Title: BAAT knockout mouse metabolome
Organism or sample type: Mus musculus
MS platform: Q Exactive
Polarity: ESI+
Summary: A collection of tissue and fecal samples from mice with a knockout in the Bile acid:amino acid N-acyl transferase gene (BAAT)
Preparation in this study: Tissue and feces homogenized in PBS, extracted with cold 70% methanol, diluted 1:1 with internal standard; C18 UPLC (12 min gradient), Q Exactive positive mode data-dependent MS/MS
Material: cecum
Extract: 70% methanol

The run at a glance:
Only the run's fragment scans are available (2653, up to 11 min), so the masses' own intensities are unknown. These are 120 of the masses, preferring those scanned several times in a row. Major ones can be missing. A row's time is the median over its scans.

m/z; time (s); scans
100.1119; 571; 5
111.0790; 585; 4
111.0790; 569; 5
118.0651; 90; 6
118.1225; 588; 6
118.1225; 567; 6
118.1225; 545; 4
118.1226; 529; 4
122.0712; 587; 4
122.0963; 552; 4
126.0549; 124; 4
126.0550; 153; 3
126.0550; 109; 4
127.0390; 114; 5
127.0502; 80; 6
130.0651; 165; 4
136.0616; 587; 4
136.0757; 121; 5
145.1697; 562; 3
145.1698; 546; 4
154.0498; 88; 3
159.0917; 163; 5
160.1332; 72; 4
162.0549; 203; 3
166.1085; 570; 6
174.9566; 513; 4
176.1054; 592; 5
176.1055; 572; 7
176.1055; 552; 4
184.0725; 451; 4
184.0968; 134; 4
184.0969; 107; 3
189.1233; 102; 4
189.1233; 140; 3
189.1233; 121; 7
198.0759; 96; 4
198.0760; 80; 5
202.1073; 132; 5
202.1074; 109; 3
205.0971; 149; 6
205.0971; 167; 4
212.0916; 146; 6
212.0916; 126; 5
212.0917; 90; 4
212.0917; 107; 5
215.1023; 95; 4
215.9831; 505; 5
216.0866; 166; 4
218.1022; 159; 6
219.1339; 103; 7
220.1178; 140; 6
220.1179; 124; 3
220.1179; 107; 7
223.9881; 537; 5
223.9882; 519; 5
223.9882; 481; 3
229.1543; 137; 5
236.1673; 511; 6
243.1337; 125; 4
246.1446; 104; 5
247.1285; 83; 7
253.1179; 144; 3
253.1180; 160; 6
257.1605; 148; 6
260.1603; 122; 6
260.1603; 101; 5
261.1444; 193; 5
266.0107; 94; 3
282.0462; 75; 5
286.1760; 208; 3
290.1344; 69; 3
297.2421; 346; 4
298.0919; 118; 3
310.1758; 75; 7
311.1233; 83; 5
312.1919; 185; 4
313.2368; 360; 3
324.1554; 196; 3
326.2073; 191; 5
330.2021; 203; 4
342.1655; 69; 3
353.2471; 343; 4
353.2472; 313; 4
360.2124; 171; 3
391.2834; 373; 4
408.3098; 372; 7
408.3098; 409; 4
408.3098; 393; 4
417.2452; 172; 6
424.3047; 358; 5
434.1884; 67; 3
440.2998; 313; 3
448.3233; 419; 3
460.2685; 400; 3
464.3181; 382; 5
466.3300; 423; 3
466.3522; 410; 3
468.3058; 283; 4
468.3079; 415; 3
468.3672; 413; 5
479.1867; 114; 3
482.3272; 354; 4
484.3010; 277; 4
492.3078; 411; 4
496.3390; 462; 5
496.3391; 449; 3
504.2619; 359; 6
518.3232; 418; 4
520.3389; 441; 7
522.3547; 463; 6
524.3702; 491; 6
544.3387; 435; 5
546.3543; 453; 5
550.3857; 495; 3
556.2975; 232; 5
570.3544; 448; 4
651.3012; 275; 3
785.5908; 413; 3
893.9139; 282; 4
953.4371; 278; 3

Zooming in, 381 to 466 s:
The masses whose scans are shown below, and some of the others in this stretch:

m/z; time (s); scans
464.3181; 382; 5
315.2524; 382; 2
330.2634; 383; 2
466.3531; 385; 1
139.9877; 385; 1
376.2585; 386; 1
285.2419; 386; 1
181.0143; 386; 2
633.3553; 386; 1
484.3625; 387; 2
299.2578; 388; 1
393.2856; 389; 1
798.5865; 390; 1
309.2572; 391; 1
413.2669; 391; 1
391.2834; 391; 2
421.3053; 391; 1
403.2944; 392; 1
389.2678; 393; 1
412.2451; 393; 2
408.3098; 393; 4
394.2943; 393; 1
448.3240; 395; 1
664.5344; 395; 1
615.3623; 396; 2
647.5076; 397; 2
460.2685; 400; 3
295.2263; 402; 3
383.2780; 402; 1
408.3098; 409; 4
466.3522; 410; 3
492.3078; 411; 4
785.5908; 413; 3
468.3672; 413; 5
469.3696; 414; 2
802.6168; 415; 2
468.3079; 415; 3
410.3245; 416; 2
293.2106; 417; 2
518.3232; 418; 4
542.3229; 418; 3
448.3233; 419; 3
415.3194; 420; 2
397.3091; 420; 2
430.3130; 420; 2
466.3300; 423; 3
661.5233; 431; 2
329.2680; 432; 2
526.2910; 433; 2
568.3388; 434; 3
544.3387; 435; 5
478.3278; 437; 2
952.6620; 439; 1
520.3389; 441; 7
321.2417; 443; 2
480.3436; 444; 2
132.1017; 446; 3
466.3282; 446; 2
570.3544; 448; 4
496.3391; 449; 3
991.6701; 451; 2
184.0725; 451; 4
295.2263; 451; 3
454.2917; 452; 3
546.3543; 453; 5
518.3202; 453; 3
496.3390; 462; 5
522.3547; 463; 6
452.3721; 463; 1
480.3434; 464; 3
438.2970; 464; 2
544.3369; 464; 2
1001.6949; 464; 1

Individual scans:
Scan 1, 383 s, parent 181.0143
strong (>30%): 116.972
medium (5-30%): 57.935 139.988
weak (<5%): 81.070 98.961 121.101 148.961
Likely inorganic or metal-containing ion.

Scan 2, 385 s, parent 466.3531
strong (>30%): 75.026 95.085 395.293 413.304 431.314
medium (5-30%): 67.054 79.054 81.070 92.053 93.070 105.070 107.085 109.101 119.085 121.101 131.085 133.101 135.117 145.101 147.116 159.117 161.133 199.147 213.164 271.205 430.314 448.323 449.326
Ion C27H48NO5+, likely [M+NH4]+ of C27H44O5; structure open.
Annotated peaks:
449.326 C27H45O5+ (loss of NH3)
431.314 C27H43O4+ (loss of H2O + NH3)
413.304 C27H41O3+ (loss of 2 H2O + NH3)
395.293 C27H39O2+
213.164 C16H21+
199.147 C15H19+
161.133 C12H17+
159.117 C12H15+
147.116 C11H15+
145.101 C11H13+
135.117 C10H15+
133.101 C10H13+
131.085 C10H11+
121.101 C9H13+
119.085 C9H11+
109.101 C8H13+
107.085 C8H11+
105.070 C8H9+
95.085 C7H11+
93.070 C7H9+
81.070 C6H9+
79.054 C6H7+
67.054 C5H7+
Possible structures for C27H44O5 [M+NH4]+ (probability):
CC(C)CC1(O)CC(C)C2C1C(=O)C1C3C(O)C(O)C4CC(O)CCC4(C)C3CCC12C 0.11
CC(CCC(O)C(C)C(=O)O)C1CCC2C3C(O)C=C4CC(O)CCC4(C)C3CCC12C 0.04
C=CCC1C(O)C2C(CC(O)C3(C)C(C(C)CCC(=O)O)CCC23)C2(C)CCC(O)CC12 0.04
not listed 0.81

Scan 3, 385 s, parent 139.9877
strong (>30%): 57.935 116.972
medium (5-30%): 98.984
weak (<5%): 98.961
Likely inorganic or metal-containing ion.

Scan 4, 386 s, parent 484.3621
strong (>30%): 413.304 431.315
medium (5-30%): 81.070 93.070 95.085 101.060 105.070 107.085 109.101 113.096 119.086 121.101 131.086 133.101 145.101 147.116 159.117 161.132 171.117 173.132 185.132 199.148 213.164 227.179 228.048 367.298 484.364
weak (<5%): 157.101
Ion C27H50NO6+, likely [M+NH4]+ of C27H46O6; structure open. Likely class: Steroids and steroid derivatives.
Annotated peaks:
484.364 C27H50NO6+ precursor
431.315 C27H43O4+ (loss of 2 H2O + NH3)
413.304 C27H41O3+
367.298 C26H39O+
227.179 C17H23+
213.164 C16H21+
199.148 C15H19+
185.132 C14H17+
173.132 C13H17+
171.117 C13H15+
161.132 C12H17+
159.117 C12H15+
157.101 C12H13+
147.116 C11H15+
145.101 C11H13+
133.101 C10H13+
131.086 C10H11+
121.101 C9H13+
119.086 C9H11+
113.096 C7H13O+
109.101 C8H13+
107.085 C8H11+
105.070 C8H9+
101.060 C5H9O2+
95.085 C7H11+
93.070 C7H9+
81.070 C6H9+
Possible structures for C27H46O6 [M+NH4]+ (probability):
CC(CCC(O)C(C)C(=O)O)C1CCC2C3C(O)CC4CC(O)CCC4(C)C3CC(O)C12C 0.16
CC(CCCC(CO)C(=O)O)C1CCC2C3C(O)CC4CC(O)CCC4(C)C3CC(O)C12C 0.15
CC(CC(O)CC(C)C1CCC2C3C(O)CC4CC(O)CCC4(C)C3CC(O)C12C)C(=O)O 0.09
CC(CCCC(C)C1CCC2C3C(O)C(O)C4CC(O)CCC4(C)C3CC(O)C12C)C(=O)O 0.04
CC(CCC(O)C(C)C1CCC2C3C(O)CC4CC(O)CCC4(C)C3CC(O)C12C)C(=O)O 0.03
not listed 0.53

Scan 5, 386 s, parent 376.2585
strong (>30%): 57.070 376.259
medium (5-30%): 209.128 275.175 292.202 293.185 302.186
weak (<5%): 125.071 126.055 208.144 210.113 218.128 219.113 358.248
Ion formula C21H34N3O3+; adduct and structure open.
Annotated peaks:
376.259 C21H34N3O3+ precursor
302.186 C17H24N3O2+ (loss of C4H10O)
293.185 C16H25N2O3+ (loss of C5H9N)
292.202 C16H26N3O2+ (loss of C5H8O)
275.175 C16H23N2O2+
219.113 C12H15N2O2+
218.128 C12H16N3O+
209.128 C11H17N2O2+
208.144 C11H18N3O+
126.055 C6H8NO2+
125.071 C6H9N2O+
57.070 C4H9+

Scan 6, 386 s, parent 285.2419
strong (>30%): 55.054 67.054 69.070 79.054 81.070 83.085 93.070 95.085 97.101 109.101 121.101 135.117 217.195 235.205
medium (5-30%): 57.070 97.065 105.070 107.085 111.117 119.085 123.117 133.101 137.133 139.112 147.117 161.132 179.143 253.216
Ion formula C17H33O3+; adduct and structure open.
Annotated peaks:
253.216 C16H29O2+ (loss of CH4O)
235.205 C16H27O+
217.195 C16H25+
147.117 C11H15+
139.112 C9H15O+
137.133 C10H17+
135.117 C10H15+
133.101 C10H13+
123.117 C9H15+
121.101 C9H13+
119.085 C9H11+
111.117 C8H15+
109.101 C8H13+
107.085 C8H11+
105.070 C8H9+
97.101 C7H13+
97.065 C6H9O+
95.085 C7H11+
93.070 C7H9+
83.085 C6H11+
81.070 C6H9+
79.054 C6H7+
69.070 C5H9+
67.054 C5H7+
57.070 C4H9+
55.054 C4H7+

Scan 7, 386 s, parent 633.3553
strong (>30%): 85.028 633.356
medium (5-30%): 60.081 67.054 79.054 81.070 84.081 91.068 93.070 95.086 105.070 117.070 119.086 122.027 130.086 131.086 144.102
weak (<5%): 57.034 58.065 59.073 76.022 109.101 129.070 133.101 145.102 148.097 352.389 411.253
Low-mass fragments fit 144.102 C7H14NO2+, 131.086 C10H11+, 130.086 C6H12NO2+, 119.086 C9H11+, 117.070 C9H9+, 105.070 C8H9+, 95.086 C7H11+, 93.070 C7H9+, 85.028 C4H5O2+, 84.081 C5H10N+, 81.070 C6H9+, 79.054 C6H7+, 67.054 C5H7+, 60.081 C3H10N+. Possible markers: 85.028 (the acylcarnitine marker). Tentative formulas, best first: C34H53N2O7S+ 0.31. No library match.

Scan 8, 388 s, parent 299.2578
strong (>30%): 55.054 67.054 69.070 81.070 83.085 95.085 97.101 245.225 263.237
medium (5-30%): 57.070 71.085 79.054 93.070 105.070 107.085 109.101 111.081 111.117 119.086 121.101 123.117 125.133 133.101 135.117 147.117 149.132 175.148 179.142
Ion formula C18H35O3+; adduct and structure open.
Annotated peaks:
263.237 C18H31O+ (loss of 2 H2O)
149.132 C11H17+
147.117 C11H15+
135.117 C10H15+
133.101 C10H13+
125.133 C9H17+
123.117 C9H15+
121.101 C9H13+
119.086 C9H11+
111.117 C8H15+
111.081 C7H11O+
109.101 C8H13+
107.085 C8H11+
105.070 C8H9+
97.101 C7H13+
95.085 C7H11+
93.070 C7H9+
83.085 C6H11+
81.070 C6H9+
79.054 C6H7+
71.085 C5H11+
69.070 C5H9+
67.054 C5H7+
57.070 C4H9+
55.054 C4H7+

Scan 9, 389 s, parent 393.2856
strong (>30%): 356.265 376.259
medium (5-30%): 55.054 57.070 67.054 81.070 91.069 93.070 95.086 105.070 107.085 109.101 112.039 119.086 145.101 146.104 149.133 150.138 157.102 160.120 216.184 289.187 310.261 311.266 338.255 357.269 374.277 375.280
Best ion formula, uncertain: C21H37N4O3+.
Annotated peaks:
376.259 C21H34N3O3+ (loss of NH3)
157.102 C12H13+
149.133 C11H17+
145.101 C11H13+
119.086 C9H11+
112.039 C5H6NO2+
109.101 C8H13+
107.085 C8H11+
105.070 C8H9+
95.086 C7H11+
93.070 C7H9+
81.070 C6H9+
67.054 C5H7+
57.070 C4H9+
55.054 C4H7+

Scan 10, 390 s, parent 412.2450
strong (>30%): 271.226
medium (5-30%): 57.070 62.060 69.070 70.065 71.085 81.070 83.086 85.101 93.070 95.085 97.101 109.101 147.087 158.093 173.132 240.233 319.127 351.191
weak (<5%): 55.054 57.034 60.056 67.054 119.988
LPE 13:0, C18H38NO7P, [M+H]+; lysophosphatidylethanolamine by its class-specific fragments.
Annotated peaks:
351.191 C16H32O6P+ (loss of C2H7NO)
271.226 C16H31O3+
240.233 C15H30NO+
173.132 C13H17+
109.101 C8H13+
97.101 C7H13+
95.085 C7H11+
93.070 C7H9+
85.101 C6H13+
83.086 C6H11+
81.070 C6H9+
71.085 C5H11+
70.065 C4H8N+
69.070 C5H9+
67.054 C5H7+
62.060 C2H8NO+
57.070 C4H9+
57.034 C3H5O+
55.054 C4H7+

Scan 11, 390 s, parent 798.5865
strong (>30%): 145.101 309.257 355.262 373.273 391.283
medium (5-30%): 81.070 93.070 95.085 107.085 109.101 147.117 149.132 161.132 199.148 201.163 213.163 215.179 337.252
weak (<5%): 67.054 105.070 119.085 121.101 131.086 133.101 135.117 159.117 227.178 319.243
[2M+NH4]+ of C24H38O4; probably 12-Ketolithocholic acid, CC(CCC(=O)O)C1CCC2C3CCC4CC(O)CCC4(C)C3CC(=O)C12C or a near isomer. Likely class: Steroids and steroid derivatives. Another ion of the same compound would help confirm this.
Annotated peaks:
391.283 C24H39O4+
373.273 C24H37O3+
355.262 C24H35O2+
337.252 C24H33O+
309.257 C23H33+
227.178 C17H23+
215.179 C16H23+
213.163 C16H21+
201.163 C15H21+
199.148 C15H19+
161.132 C12H17+
159.117 C12H15+
149.132 C11H17+
147.117 C11H15+
145.101 C11H13+
133.101 C10H13+
121.101 C9H13+
119.085 C9H11+
109.101 C8H13+
107.085 C8H11+
105.070 C8H9+
95.085 C7H11+
93.070 C7H9+
81.070 C6H9+

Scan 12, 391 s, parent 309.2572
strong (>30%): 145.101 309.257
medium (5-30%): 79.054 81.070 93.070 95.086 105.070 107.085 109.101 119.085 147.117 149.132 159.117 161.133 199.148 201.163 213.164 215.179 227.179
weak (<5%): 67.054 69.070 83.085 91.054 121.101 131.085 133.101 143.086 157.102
Best ion formula, uncertain: C23H33+. Possibly formed in the source.
Annotated peaks:
309.257 C23H33+ precursor
227.179 C17H23+ (loss of C6H10)
215.179 C16H23+ (loss of C7H10)
213.164 C16H21+ (loss of C7H12)
201.163 C15H21+
199.148 C15H19+
161.133 C12H17+
159.117 C12H15+
157.102 C12H13+
149.132 C11H17+
147.117 C11H15+
145.101 C11H13+
143.086 C11H11+
133.101 C10H13+
131.085 C10H11+
121.101 C9H13+
119.085 C9H11+
109.101 C8H13+
107.085 C8H11+
105.070 C8H9+
95.086 C7H11+
93.070 C7H9+
91.054 C7H7+
83.085 C6H11+
81.070 C6H9+
79.054 C6H7+
69.070 C5H9+
67.054 C5H7+

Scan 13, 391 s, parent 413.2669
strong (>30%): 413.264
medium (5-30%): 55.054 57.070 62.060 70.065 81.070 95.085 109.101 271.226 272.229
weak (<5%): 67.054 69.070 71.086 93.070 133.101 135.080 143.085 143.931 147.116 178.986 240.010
Low-mass fragments fit 147.116 C11H15+, 143.085 C11H11+, 135.080 C9H11O+, 133.101 C10H13+, 109.101 C8H13+, 95.085 C7H11+, 93.070 C7H9+, 81.070 C6H9+, 71.086 C5H11+, 70.065 C4H8N+, 69.070 C5H9+, 67.054 C5H7+, 62.060 C2H8NO+, 57.070 C4H9+, 55.054 C4H7+. Possible markers: 70.065 (proline immonium). Formula: undetermined. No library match.

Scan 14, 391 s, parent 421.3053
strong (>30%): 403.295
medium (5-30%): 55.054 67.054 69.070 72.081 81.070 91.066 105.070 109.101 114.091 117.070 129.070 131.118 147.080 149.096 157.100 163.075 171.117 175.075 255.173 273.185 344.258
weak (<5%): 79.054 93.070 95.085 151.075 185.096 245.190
Ion C24H41N2O4+, likely [M+H]+ of C24H40N2O4; structure open.
Annotated peaks:
403.295 C24H39N2O3+ (loss of H2O)
344.258 C22H34NO2+ (loss of C2H7NO2)
273.185 C18H25O2+
245.190 C17H25O+
185.096 C13H13O+
175.075 C11H11O2+
171.117 C13H15+
163.075 C10H11O2+
157.100 C12H13+
151.075 C9H11O2+
149.096 C10H13O+
147.080 C10H11O+
131.118 C6H15N2O+
129.070 C10H9+
117.070 C9H9+
114.091 C6H12NO+
109.101 C8H13+
105.070 C8H9+
95.085 C7H11+
93.070 C7H9+
81.070 C6H9+
79.054 C6H7+
72.081 C4H10N+
69.070 C5H9+
67.054 C5H7+
55.054 C4H7+

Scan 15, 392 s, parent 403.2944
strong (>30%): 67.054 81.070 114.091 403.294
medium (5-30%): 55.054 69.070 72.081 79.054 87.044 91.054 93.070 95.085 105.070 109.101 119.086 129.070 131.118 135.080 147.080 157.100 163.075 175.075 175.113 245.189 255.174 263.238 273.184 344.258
Appears at about the same time as scan 14, and the two masses fit one molecule, C24H40N2O4, as [M+H]+ there and [M+H-H2O]+ here. So this ion is probably C24H39N2O3+.
Annotated peaks:
403.294 C24H39N2O3+ precursor
344.258 C22H34NO2+ (loss of C2H5NO)
273.184 C18H25O2+
255.174 C18H23O+
245.189 C17H25O+
175.075 C11H11O2+
163.075 C10H11O2+
157.100 C12H13+
147.080 C10H11O+
135.080 C9H11O+
131.118 C6H15N2O+
129.070 C10H9+
119.086 C9H11+
114.091 C6H12NO+
109.101 C8H13+
105.070 C8H9+
95.085 C7H11+
93.070 C7H9+
91.054 C7H7+
87.044 C4H7O2+
81.070 C6H9+
79.054 C6H7+
72.081 C4H10N+
69.070 C5H9+
67.054 C5H7+
55.054 C4H7+

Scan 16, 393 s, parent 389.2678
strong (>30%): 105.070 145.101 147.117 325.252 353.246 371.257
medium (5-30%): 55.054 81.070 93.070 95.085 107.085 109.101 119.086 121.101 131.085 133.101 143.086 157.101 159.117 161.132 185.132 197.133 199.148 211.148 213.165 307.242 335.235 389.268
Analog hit: Gitoxigenin | CC12CCC(O)CC1CCC1C2CCC2(C)C(C3=CC(=O)OC3)C(O)CC12O | [M+H-H2O]+ | delta +16.0313 | +CH4. That gives C24H37O4+. Treat the relationship as a lead only.
Annotated peaks:
389.268 C24H37O4+ precursor
371.257 C24H35O3+ (loss of H2O)
353.246 C24H33O2+ (loss of 2 H2O)
335.235 C24H31O+ (loss of 3 H2O)
325.252 C23H33O+ (loss of CH2O2 + H2O)
307.242 C23H31+
211.148 C16H19+
199.148 C15H19+
197.133 C15H17+
185.132 C14H17+
161.132 C12H17+
159.117 C12H15+
157.101 C12H13+
147.117 C11H15+
145.101 C11H13+
143.086 C11H11+
133.101 C10H13+
131.085 C10H11+
121.101 C9H13+
119.086 C9H11+
109.101 C8H13+
107.085 C8H11+
105.070 C8H9+
95.085 C7H11+
93.070 C7H9+
81.070 C6H9+

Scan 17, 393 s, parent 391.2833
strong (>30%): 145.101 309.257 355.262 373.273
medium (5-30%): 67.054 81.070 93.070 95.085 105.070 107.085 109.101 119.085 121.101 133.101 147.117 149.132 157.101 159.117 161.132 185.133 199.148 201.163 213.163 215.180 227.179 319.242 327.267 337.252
Elutes with scan 11, and together they fit one molecule, C24H38O4, as [2M+NH4]+ there and [M+H]+ here. Level 2: 12-Ketolithocholic acid | C24H38O4 | [M+H]+ | C12(C)C(=O)CC3C(CCC4CC(O)CCC43C)C1CCC2C(C)CCC(=O)O.
Annotated peaks:
373.273 C24H37O3+ (loss of H2O)
355.262 C24H35O2+ (loss of 2 H2O)
337.252 C24H33O+ (loss of 3 H2O)
319.242 C24H31+
309.257 C23H33+
227.179 C17H23+
213.163 C16H21+
201.163 C15H21+
199.148 C15H19+
185.133 C14H17+
161.132 C12H17+
159.117 C12H15+
157.101 C12H13+
149.132 C11H17+
147.117 C11H15+
145.101 C11H13+
133.101 C10H13+
121.101 C9H13+
119.085 C9H11+
109.101 C8H13+
107.085 C8H11+
105.070 C8H9+
95.085 C7H11+
93.070 C7H9+
81.070 C6H9+

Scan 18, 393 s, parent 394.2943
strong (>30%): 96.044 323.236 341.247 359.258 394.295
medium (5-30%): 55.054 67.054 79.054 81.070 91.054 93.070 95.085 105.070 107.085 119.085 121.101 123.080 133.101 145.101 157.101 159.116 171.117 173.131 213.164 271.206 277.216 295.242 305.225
Ion formula C23H40NO4+; adduct and structure open.
Annotated peaks:
394.295 C23H40NO4+ precursor
359.258 C23H35O3+ (loss of H2O + NH3)
341.247 C23H33O2+ (loss of 2 H2O + NH3)
323.236 C23H31O+
305.225 C23H29+
295.242 C22H31+
277.216 C18H29O2+
213.164 C16H21+
171.117 C13H15+
159.116 C12H15+
157.101 C12H13+
145.101 C11H13+
133.101 C10H13+
123.080 C8H11O+
121.101 C9H13+
119.085 C9H11+
107.085 C8H11+
105.070 C8H9+
95.085 C7H11+
93.070 C7H9+
91.054 C7H7+
81.070 C6H9+
79.054 C6H7+
67.054 C5H7+
55.054 C4H7+

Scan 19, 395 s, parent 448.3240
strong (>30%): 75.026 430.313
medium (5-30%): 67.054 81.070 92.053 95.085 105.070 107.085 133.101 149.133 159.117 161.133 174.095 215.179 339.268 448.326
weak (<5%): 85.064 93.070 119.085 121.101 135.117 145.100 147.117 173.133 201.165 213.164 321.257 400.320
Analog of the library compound (CSCCNC1CCC2(C)C(C1)CC(O)C1C2CC(O)C2(C)C(C(C)CCC(=O)O)CCC12); mass difference -34.0055, -H2O2. So [M+H]+ of C27H45NO2S. The formula is firmer than the structure.
Annotated peaks:
448.326 C27H46NO2S+ precursor
430.313 C27H44NOS+ (loss of H2O)
321.257 C24H33+
213.164 C16H21+
173.133 C13H17+
161.133 C12H17+
159.117 C12H15+
149.133 C11H17+
147.117 C11H15+
145.100 C11H13+
135.117 C10H15+
133.101 C10H13+
121.101 C9H13+
119.085 C9H11+
107.085 C8H11+
105.070 C8H9+
95.085 C7H11+
93.070 C7H9+
92.053 C3H10NS+
81.070 C6H9+
75.026 C3H7S+
67.054 C5H7+

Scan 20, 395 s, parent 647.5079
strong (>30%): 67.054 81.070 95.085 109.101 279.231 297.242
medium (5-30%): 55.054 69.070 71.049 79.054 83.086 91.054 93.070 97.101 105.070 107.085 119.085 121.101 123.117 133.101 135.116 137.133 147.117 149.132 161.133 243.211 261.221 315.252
Ion formula C36H71O9+; adduct and structure open. Another ion of the same compound would help confirm this.
Annotated peaks:
315.252 C18H35O4+
297.242 C18H33O3+
279.231 C18H31O2+
261.221 C18H29O+
243.211 C18H27+
161.133 C12H17+
149.132 C11H17+
147.117 C11H15+
137.133 C10H17+
135.116 C10H15+
133.101 C10H13+
123.117 C9H15+
121.101 C9H13+
119.085 C9H11+
109.101 C8H13+
107.085 C8H11+
105.070 C8H9+
97.101 C7H13+
95.085 C7H11+
93.070 C7H9+
91.054 C7H7+
83.086 C6H11+
81.070 C6H9+
79.054 C6H7+
71.049 C4H7O+
69.070 C5H9+
67.054 C5H7+
55.054 C4H7+

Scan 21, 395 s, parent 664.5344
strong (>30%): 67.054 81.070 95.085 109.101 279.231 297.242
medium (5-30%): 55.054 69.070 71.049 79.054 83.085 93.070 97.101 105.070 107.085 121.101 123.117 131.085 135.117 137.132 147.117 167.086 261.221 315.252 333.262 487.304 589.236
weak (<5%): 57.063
Ion C36H74NO9+, likely [M+NH4]+ of C36H70O9; structure open.
Annotated peaks:
333.262 C18H37O5+
315.252 C18H35O4+
297.242 C18H33O3+
279.231 C18H31O2+
261.221 C18H29O+
167.086 C13H11+
147.117 C11H15+
137.132 C10H17+
135.117 C10H15+
131.085 C10H11+
123.117 C9H15+
121.101 C9H13+
109.101 C8H13+
107.085 C8H11+
105.070 C8H9+
97.101 C7H13+
95.085 C7H11+
93.070 C7H9+
83.085 C6H11+
81.070 C6H9+
79.054 C6H7+
71.049 C4H7O+
69.070 C5H9+
67.054 C5H7+
55.054 C4H7+

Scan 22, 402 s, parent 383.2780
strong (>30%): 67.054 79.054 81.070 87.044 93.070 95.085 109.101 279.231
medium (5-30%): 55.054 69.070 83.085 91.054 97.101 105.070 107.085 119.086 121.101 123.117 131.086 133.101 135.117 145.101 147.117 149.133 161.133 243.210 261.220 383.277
Ion C22H39O5+, likely [M+H]+ of C22H38O5; structure open. Likely class: Fatty Acyls.
Annotated peaks:
383.277 C22H39O5+ precursor
279.231 C18H31O2+
261.220 C18H29O+
161.133 C12H17+
149.133 C11H17+
147.117 C11H15+
145.101 C11H13+
135.117 C10H15+
133.101 C10H13+
131.086 C10H11+
123.117 C9H15+
121.101 C9H13+
119.086 C9H11+
109.101 C8H13+
107.085 C8H11+
105.070 C8H9+
97.101 C7H13+
95.085 C7H11+
93.070 C7H9+
91.054 C7H7+
87.044 C4H7O2+
83.085 C6H11+
81.070 C6H9+
79.054 C6H7+
69.070 C5H9+
67.054 C5H7+
55.054 C4H7+

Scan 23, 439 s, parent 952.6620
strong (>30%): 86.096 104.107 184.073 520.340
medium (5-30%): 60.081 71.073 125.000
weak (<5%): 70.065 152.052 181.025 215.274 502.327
Low-mass fragments fit 104.107 C5H14NO+, 86.096 C5H12N+, 60.081 C3H10N+. Possible markers: 104.107 (choline). Formula: undetermined. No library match.

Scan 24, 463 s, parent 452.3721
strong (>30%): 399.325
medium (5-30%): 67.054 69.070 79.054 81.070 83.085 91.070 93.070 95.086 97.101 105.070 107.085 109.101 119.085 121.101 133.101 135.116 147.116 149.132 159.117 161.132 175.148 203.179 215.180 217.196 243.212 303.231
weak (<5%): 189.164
Ion C27H50NO4+, likely [M+NH4]+ of C27H46O4; structure open.
Annotated peaks:
399.325 C27H43O2+ (loss of 2 H2O + NH3)
203.179 C15H23+
189.164 C14H21+
175.148 C13H19+
161.132 C12H17+
159.117 C12H15+
149.132 C11H17+
147.116 C11H15+
135.116 C10H15+
133.101 C10H13+
121.101 C9H13+
119.085 C9H11+
109.101 C8H13+
107.085 C8H11+
105.070 C8H9+
97.101 C7H13+
95.086 C7H11+
93.070 C7H9+
83.085 C6H11+
81.070 C6H9+
79.054 C6H7+
69.070 C5H9+
67.054 C5H7+
Possible structures for C27H46O4 [M+NH4]+ (probability):
3beta,7beta-Dihydroxy-5beta-cholestan-26-oic acid, CC(CCCC(C)C1CCC2C3C(O)CC4CC(O)CCC4(C)C3CCC12C)C(=O)O 0.29
3beta,12alpha-Dihydroxy-5beta-cholestan-26-oic acid, CC(CCCC(C)C1CCC2C3CCC4CC(O)CCC4(C)C3CC(O)C12C)C(=O)O 0.10
not listed 0.61

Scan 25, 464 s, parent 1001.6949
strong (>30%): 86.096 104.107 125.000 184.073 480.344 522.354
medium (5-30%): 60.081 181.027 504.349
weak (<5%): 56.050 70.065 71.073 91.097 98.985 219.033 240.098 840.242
Low-mass fragments fit 104.107 C5H14NO+, 86.096 C5H12N+, 60.081 C3H10N+. Possible markers: 104.107 (choline). Formula: undetermined. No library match.

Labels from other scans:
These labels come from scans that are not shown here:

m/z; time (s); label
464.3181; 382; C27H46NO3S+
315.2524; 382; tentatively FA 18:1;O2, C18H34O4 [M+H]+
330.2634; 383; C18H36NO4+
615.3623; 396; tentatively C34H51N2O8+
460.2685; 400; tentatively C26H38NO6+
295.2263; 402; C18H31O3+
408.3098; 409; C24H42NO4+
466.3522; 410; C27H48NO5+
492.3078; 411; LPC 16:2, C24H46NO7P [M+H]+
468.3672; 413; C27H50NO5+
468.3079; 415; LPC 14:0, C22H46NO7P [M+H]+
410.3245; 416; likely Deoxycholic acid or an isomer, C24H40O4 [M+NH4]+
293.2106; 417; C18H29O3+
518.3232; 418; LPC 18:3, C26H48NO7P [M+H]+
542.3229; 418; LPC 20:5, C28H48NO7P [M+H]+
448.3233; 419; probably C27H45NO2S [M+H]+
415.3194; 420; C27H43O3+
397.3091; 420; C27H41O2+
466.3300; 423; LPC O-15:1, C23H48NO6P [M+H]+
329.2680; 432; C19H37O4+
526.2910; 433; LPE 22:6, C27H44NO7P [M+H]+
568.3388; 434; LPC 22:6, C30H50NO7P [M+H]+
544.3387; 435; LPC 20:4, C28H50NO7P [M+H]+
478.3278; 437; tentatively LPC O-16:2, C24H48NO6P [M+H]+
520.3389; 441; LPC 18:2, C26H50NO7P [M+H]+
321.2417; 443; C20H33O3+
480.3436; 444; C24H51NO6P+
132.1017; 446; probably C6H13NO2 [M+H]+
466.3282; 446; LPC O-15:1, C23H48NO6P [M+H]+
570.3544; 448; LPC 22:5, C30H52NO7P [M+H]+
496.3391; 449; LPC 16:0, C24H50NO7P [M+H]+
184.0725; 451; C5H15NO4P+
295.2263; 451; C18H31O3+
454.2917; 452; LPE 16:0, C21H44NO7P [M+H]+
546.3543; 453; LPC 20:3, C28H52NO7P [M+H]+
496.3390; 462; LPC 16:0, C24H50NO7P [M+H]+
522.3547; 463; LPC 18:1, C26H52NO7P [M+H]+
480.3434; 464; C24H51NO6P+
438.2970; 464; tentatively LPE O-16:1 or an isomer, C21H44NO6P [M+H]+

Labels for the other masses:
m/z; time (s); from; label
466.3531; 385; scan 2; probably C27H44O5 [M+NH4]+
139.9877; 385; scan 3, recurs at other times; probably an inorganic or metal-containing ion (perhaps background, or a peak's tail)
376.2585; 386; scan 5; C21H34N3O3+
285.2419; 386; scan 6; C17H33O3+
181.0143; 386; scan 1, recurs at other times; probably an inorganic or metal-containing ion (perhaps background, or a peak's tail)
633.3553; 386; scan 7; not assigned
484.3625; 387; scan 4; probably C27H46O6 [M+NH4]+
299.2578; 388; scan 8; C18H35O3+
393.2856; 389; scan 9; tentatively C21H37N4O3+
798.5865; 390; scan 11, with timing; probably [2M+NH4]+ of the molecule that gives 391.2834 (putatively 12-Ketolithocholic acid)
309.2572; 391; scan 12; tentatively C23H33+
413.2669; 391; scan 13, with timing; probably [M+Na]+ of the molecule that gives 391.2834 (putatively 12-Ketolithocholic acid)
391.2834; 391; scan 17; putatively 12-Ketolithocholic acid, C24H38O4 [M+H]+
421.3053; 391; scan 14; probably C24H40N2O4 [M+H]+
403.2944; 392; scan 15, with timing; probably [M+H-H2O]+ of the molecule that gives 421.3053 (C24H40N2O4)
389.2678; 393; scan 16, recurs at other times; C24H37O4+ (perhaps background, or a peak's tail)
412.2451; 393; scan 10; LPE 13:0, C18H38NO7P [M+H]+
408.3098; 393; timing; probably [M+NH4]+ of the molecule that gives 391.2834 (putatively 12-Ketolithocholic acid)
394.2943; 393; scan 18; C23H40NO4+
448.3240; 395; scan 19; probably C27H45NO2S [M+H]+
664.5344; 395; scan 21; probably C36H70O9 [M+NH4]+
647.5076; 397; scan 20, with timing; probably [M+H]+ of the molecule that gives 664.5344 (C36H70O9)
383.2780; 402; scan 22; probably C22H38O5 [M+H]+
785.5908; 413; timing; probably [2M+H]+ of the molecule that gives 410.3245 (likely Deoxycholic acid or an isomer)
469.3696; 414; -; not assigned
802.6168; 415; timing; probably [2M+NH4]+ of the molecule that gives 410.3245 (likely Deoxycholic acid or an isomer)
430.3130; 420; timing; probably [M+H-H2O]+ of the molecule that gives 448.3233 (C27H45NO2S)
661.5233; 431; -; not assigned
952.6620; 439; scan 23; not assigned
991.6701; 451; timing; probably [2M+H]+ of the molecule that gives 496.3391 (LPC 16:0)
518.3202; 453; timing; probably [M+Na]+ of the molecule that gives 496.3391 (LPC 16:0)
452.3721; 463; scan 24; probably C27H46O4 [M+NH4]+
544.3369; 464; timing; probably [M+Na]+ of the molecule that gives 522.3547 (LPC 18:1)
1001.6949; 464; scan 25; not assigned

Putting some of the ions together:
- At 391 s, 4 masses probably come from one molecule, putatively 12-Ketolithocholic acid (C24H38O4): 391.2834 [M+H]+, 413.2669 [M+Na]+, 408.3098 [M+NH4]+ and 798.5865 [2M+NH4]+.
- At 391 s, 2 masses probably come from one molecule, C24H40N2O4: 421.3053 [M+H]+ and 403.2944 [M+H-H2O]+.
- At 395 s, 2 masses probably come from one molecule, C36H70O9: 664.5344 [M+NH4]+ and 647.5076 [M+H]+.
- At 416 s, 3 masses probably come from one molecule, likely Deoxycholic acid or an isomer (C24H40O4): 410.3245 [M+NH4]+, 785.5908 [2M+H]+ and 802.6168 [2M+NH4]+.
- At 419 s, 2 masses probably come from one molecule, C27H45NO2S: 448.3233 [M+H]+ and 430.3130 [M+H-H2O]+.
- At 449 s, 3 masses probably come from one molecule, LPC 16:0 (C24H50NO7P): 496.3391 [M+H]+, 518.3202 [M+Na]+ and 991.6701 [2M+H]+.
- At 463 s, 2 masses probably come from one molecule, LPC 18:1 (C26H52NO7P): 522.3547 [M+H]+ and 544.3369 [M+Na]+.